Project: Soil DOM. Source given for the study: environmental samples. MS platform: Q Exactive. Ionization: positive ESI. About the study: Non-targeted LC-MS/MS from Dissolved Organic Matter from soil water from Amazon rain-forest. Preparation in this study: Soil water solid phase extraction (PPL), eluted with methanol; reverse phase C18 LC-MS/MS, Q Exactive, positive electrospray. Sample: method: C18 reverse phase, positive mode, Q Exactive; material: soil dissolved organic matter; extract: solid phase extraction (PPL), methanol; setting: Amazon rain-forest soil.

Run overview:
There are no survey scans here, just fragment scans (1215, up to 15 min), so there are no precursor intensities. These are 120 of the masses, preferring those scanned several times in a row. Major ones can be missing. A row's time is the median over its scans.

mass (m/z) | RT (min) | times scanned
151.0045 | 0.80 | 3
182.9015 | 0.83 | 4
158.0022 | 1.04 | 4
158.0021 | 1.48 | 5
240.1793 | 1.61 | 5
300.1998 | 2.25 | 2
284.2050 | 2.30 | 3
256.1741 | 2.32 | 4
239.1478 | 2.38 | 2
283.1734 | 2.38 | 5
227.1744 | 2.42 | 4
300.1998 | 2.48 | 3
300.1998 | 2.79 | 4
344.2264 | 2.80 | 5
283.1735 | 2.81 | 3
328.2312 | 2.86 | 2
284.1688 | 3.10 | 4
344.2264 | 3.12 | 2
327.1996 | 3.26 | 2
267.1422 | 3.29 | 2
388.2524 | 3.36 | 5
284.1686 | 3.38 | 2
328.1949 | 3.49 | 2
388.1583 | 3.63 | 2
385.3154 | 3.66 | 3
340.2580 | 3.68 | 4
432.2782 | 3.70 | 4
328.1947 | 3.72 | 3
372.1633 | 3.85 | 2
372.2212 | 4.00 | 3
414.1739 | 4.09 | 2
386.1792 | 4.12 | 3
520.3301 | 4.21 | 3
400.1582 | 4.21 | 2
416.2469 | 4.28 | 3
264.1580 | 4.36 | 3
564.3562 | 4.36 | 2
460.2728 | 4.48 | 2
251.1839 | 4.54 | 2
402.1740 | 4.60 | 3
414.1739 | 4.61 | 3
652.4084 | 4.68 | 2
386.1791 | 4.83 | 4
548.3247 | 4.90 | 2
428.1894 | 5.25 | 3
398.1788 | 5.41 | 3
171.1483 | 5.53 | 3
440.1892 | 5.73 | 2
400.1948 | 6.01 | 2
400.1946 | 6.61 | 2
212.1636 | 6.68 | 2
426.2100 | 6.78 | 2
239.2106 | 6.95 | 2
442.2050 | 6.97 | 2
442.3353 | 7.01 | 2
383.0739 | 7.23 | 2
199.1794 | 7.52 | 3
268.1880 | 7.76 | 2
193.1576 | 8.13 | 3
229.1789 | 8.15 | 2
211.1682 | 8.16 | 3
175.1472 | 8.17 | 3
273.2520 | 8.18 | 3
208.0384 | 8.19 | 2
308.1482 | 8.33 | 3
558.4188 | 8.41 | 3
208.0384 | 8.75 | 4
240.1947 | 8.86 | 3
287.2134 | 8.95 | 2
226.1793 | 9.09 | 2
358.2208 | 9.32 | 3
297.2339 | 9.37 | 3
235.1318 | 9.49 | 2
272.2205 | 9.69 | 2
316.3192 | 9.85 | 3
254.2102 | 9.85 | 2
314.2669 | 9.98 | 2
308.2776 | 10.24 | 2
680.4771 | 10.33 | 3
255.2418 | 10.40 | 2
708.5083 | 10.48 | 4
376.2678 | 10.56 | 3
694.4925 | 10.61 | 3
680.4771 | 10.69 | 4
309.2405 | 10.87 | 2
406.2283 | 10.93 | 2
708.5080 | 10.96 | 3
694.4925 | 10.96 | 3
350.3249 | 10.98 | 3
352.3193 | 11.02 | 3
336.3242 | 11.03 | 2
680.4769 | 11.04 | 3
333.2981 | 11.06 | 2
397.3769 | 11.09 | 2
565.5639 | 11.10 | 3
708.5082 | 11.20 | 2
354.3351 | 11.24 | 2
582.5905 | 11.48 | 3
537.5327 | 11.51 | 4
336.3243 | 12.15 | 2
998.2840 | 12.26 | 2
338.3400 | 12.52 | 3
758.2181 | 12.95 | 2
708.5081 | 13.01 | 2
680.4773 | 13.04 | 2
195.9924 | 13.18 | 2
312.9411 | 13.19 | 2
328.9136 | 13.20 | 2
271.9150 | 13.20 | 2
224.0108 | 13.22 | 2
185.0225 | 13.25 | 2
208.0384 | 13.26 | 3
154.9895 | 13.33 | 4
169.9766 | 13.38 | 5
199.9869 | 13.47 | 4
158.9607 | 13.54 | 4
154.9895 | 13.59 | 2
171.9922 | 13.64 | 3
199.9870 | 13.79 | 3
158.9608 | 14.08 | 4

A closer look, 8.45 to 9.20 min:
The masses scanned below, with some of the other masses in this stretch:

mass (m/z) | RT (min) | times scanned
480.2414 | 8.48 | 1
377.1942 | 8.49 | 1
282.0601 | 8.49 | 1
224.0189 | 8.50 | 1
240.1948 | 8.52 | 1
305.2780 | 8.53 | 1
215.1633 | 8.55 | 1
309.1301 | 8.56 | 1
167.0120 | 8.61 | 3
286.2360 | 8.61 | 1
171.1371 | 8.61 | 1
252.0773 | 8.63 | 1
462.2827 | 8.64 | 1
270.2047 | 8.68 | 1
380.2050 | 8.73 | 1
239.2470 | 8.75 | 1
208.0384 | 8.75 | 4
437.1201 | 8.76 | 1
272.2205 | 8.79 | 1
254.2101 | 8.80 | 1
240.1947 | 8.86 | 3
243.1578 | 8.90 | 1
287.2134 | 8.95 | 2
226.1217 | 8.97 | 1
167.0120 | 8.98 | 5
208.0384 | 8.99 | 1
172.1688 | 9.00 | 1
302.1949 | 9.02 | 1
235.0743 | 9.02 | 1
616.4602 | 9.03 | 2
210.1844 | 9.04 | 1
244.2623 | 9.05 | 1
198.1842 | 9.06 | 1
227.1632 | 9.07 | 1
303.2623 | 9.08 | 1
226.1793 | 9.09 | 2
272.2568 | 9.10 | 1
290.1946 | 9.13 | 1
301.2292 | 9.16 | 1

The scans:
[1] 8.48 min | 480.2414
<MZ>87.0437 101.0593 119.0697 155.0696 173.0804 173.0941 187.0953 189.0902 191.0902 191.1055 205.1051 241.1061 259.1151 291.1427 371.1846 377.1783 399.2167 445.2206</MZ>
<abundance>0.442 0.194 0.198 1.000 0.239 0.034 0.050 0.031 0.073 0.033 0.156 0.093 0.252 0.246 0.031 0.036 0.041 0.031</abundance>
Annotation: C21H38NO11+; most likely C21H34O11 as [M+NH4]+. No structure assigned. Class: Carboxylic acids and derivatives.
Chance of each structure for C21H34O11 [M+NH4]+: COC(=O)CC(C)OC(=O)CC(C)OC(=O)CC(C)OC(=O)CC(C)OC(=O)CC(C)O (in silico): 18%; none of these: 82%
Assigned peaks: 291.1427: C13H23O7+ (loss of C8H15NO4); 241.1061: C12H17O5+; 191.0902: C8H15O5+; 187.0953: C9H15O4+; 173.0804: C8H13O4+; 155.0696: C8H11O3+; 119.0697: C5H11O3+; 101.0593: C5H9O2+; 87.0437: C4H7O2+

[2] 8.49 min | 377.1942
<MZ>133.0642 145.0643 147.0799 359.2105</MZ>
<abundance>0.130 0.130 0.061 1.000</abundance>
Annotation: The ion is C21H29O6+. This scan alone may not settle the call. Some main peaks are unassigned, so the spectrum may be mixed.

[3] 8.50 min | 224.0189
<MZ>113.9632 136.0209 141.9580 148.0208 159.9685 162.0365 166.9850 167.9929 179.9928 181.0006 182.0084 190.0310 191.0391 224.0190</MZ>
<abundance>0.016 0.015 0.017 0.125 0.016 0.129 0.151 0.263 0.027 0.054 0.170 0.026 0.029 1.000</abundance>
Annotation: The ion is C10H10NOS2+. Class: Benzothiazoles.
Assigned peaks: 224.0190: C10H10NOS2+ (precursor); 191.0391: C10H9NOS+•; 190.0310: C10H8NOS+ (loss of H2S); 182.0084: C8H8NS2+ (loss of C2H2O); 181.0006: C8H7NS2+•; 179.9928: C8H6NS2+ (loss of C2H4O); 167.9929: C7H6NS2+ (loss of C3H4O); 166.9850: C7H5NS2+•; 162.0365: C9H8NS+ (loss of CH2OS); 148.0208: C8H6NS+ (loss of C2H4OS); 136.0209: C7H6NS+ (loss of C3H4OS)

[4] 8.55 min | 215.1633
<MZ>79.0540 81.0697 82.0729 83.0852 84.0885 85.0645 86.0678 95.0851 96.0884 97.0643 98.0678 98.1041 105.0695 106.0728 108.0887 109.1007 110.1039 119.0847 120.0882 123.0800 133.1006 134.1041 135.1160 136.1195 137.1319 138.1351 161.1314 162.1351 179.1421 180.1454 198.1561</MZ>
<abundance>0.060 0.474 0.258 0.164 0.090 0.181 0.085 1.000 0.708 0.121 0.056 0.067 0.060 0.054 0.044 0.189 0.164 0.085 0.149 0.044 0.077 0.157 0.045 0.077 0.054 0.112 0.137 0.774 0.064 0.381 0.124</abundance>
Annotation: C12H23O3+; most likely C12H22O3 as [M+H]+. No structure assigned. Some main peaks are unassigned, so the spectrum may be mixed.

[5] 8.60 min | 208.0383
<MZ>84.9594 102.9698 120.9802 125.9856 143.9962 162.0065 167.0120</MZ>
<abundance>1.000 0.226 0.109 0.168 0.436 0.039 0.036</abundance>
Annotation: Probably not a sample metabolite as such: calcium adduct ion, CaC7H10N3O2+.

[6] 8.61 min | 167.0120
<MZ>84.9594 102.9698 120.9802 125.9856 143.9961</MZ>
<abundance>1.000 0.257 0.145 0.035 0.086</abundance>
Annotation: Likely inorganic or metal-containing ion.

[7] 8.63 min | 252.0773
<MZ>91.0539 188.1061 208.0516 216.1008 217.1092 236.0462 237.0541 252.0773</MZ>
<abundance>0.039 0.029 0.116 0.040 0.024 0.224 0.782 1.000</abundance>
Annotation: C13H15ClNO2+; most likely C13H14ClNO2 as [M+H]+. No structure assigned.
Assigned peaks: 252.0773: C13H15ClNO2+ (precursor); 237.0541: C12H12ClNO2+•; 236.0462: C12H11ClNO2+ (loss of CH4); 216.1008: C13H14NO2+ (loss of HCl); 208.0516: C11H11ClNO+ (loss of C2H4O); 91.0539: C7H7+ (loss of C6H8ClNO2)

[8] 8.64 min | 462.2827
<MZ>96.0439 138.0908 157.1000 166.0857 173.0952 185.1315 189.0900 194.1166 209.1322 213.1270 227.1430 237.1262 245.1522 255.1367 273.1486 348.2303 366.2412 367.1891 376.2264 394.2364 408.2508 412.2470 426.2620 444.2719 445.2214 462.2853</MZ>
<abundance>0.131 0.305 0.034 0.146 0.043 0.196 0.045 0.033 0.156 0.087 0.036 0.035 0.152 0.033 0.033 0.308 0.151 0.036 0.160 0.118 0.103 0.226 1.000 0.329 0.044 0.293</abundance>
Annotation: The ion is C26H40NO6+.
Assigned peaks: 462.2853: C26H40NO6+ (precursor); 444.2719: C26H38NO5+ (loss of H2O); 426.2620: C26H36NO4+ (loss of 2 H2O); 412.2470: C25H34NO4+; 408.2508: C26H34NO3+ (loss of 3 H2O); 394.2364: C25H32NO3+; 376.2264: C25H30NO2+; 366.2412: C24H32NO2+; 348.2303: C24H30NO+; 245.1522: C16H21O2+; 213.1270: C15H17O+; 209.1322: C16H17+; 189.0900: C12H13O2+; 185.1315: C14H17+; 173.0952: C12H13O+; 166.0857: C9H12NO2+; 138.0908: C8H12NO+; 96.0439: C5H6NO+

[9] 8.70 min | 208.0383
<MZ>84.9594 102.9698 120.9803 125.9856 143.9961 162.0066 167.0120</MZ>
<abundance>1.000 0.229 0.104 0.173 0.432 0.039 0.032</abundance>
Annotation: Probably not a sample metabolite as such: calcium adduct ion, CaC7H10N3O2+.

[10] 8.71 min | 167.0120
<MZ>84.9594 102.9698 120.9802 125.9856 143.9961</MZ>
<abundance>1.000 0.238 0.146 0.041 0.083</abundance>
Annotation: Likely inorganic or metal-containing ion.

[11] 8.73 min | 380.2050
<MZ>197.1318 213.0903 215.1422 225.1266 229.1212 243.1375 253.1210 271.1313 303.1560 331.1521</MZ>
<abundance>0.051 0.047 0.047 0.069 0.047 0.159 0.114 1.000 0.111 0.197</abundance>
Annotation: C20H30NO6+; most likely C20H26O6 as [M+NH4]+. No structure assigned.
Chance of each structure for C20H26O6 [M+NH4]+: Norcembrene 5, C=C(C)C1CC=C(C(=O)OC)CC(=O)CC2(C)CC(=O)C(CC(=O)C1)O2: 6%; COC12CC(COC(C)=O)=CC3CC(=O)CC(C)C3(O)C1C=C(C)C2=O: 5%; Scabrolide C, C=C(C)C1CC(=O)CC2OC(C)(CC2=O)CC2C=C(C(=O)O2)C(OC)C1: 4%; none of these: 85%
Assigned peaks: 331.1521: C19H23O5+; 271.1313: C17H19O3+; 253.1210: C17H17O2+; 243.1375: C16H19O2+ (loss of C4H11NO4); 229.1212: C15H17O2+ (loss of C5H13NO4); 215.1422: C15H19O+ (loss of C5H11NO5); 197.1318: C15H17+ (loss of C5H13NO6)

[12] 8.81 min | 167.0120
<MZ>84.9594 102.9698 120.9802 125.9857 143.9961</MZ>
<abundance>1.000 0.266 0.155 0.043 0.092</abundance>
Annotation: Likely inorganic or metal-containing ion.

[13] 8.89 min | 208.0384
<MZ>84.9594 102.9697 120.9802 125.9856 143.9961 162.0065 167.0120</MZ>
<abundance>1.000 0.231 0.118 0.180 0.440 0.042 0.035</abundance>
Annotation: Probably not a sample metabolite as such: calcium adduct ion, CaC7H10N3O2+.

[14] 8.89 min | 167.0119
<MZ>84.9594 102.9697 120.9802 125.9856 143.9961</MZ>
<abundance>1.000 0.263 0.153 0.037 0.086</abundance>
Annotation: Likely inorganic or metal-containing ion.

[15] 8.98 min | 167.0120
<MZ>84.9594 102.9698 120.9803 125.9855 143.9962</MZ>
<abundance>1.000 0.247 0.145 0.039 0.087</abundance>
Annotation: Likely inorganic or metal-containing ion.

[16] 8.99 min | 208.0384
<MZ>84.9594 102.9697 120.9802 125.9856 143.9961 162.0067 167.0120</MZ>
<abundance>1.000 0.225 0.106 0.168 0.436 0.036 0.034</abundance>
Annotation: Probably not a sample metabolite as such: calcium adduct ion, CaC7H10N3O2+.

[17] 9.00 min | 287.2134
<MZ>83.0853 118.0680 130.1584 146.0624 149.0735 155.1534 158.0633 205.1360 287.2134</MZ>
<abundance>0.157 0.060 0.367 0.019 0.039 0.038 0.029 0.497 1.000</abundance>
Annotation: Formula candidates: C15H31N2OS+, score 0.75. Top candidate: [M+H]+ of C15H30N2OS. Under C15H31N2OS+: assigned ions: 205.1360 C9H21N2OS+, 158.0633 C7H12NOS+, 155.1534 C9H19N2+, 149.0735 C5H13N2OS+, 130.1584 C8H20N+, 118.0680 C5H12NS+, 83.0853 C6H11+. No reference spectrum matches.

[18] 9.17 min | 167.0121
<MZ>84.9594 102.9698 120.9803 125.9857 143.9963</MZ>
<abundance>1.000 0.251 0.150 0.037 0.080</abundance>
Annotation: Likely inorganic or metal-containing ion.

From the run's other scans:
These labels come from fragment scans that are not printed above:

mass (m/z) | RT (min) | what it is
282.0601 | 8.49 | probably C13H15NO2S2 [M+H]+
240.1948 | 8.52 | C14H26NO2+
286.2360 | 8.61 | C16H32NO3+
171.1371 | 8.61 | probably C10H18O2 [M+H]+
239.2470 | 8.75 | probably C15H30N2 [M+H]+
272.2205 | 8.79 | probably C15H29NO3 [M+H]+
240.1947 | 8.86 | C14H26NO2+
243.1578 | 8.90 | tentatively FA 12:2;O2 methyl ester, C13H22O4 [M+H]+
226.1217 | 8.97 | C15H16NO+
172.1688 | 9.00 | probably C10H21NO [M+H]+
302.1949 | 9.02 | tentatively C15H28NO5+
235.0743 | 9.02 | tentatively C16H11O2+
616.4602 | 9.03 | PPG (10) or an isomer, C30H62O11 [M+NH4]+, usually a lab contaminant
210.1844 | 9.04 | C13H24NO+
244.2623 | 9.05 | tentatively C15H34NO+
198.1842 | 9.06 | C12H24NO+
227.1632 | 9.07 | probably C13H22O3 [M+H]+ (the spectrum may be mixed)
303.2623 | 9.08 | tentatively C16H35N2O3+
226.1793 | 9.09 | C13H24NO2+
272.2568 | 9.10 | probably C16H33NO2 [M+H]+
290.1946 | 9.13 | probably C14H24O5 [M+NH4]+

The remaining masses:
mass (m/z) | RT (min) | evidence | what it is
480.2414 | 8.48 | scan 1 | probably C21H34O11 [M+NH4]+
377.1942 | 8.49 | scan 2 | probably C21H29O6+ (the spectrum may be mixed)
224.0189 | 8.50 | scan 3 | C10H10NOS2+
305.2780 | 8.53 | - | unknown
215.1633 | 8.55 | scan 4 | probably C12H22O3 [M+H]+ (the spectrum may be mixed)
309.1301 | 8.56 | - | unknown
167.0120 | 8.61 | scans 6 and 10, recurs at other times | probably an inorganic or metal-containing ion (perhaps background, or a peak's tail)
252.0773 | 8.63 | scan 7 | probably C13H14ClNO2 [M+H]+
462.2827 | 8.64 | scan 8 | C26H40NO6+
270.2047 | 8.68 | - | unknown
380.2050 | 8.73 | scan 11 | probably C20H26O6 [M+NH4]+
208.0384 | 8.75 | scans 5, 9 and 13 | probably a calcium adduct ion
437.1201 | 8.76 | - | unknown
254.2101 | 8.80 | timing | probably [M+H-H2O]+ of the molecule that gives 272.2205 (C15H29NO3)
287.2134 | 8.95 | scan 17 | unknown
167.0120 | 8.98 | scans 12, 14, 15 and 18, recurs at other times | probably an inorganic or metal-containing ion (perhaps background, or a peak's tail)
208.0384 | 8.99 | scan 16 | probably a calcium adduct ion
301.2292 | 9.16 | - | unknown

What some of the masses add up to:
- At 8.79 min, 2 masses probably come from one molecule, C15H29NO3: 272.2205 [M+H]+ and 254.2101 [M+H-H2O]+.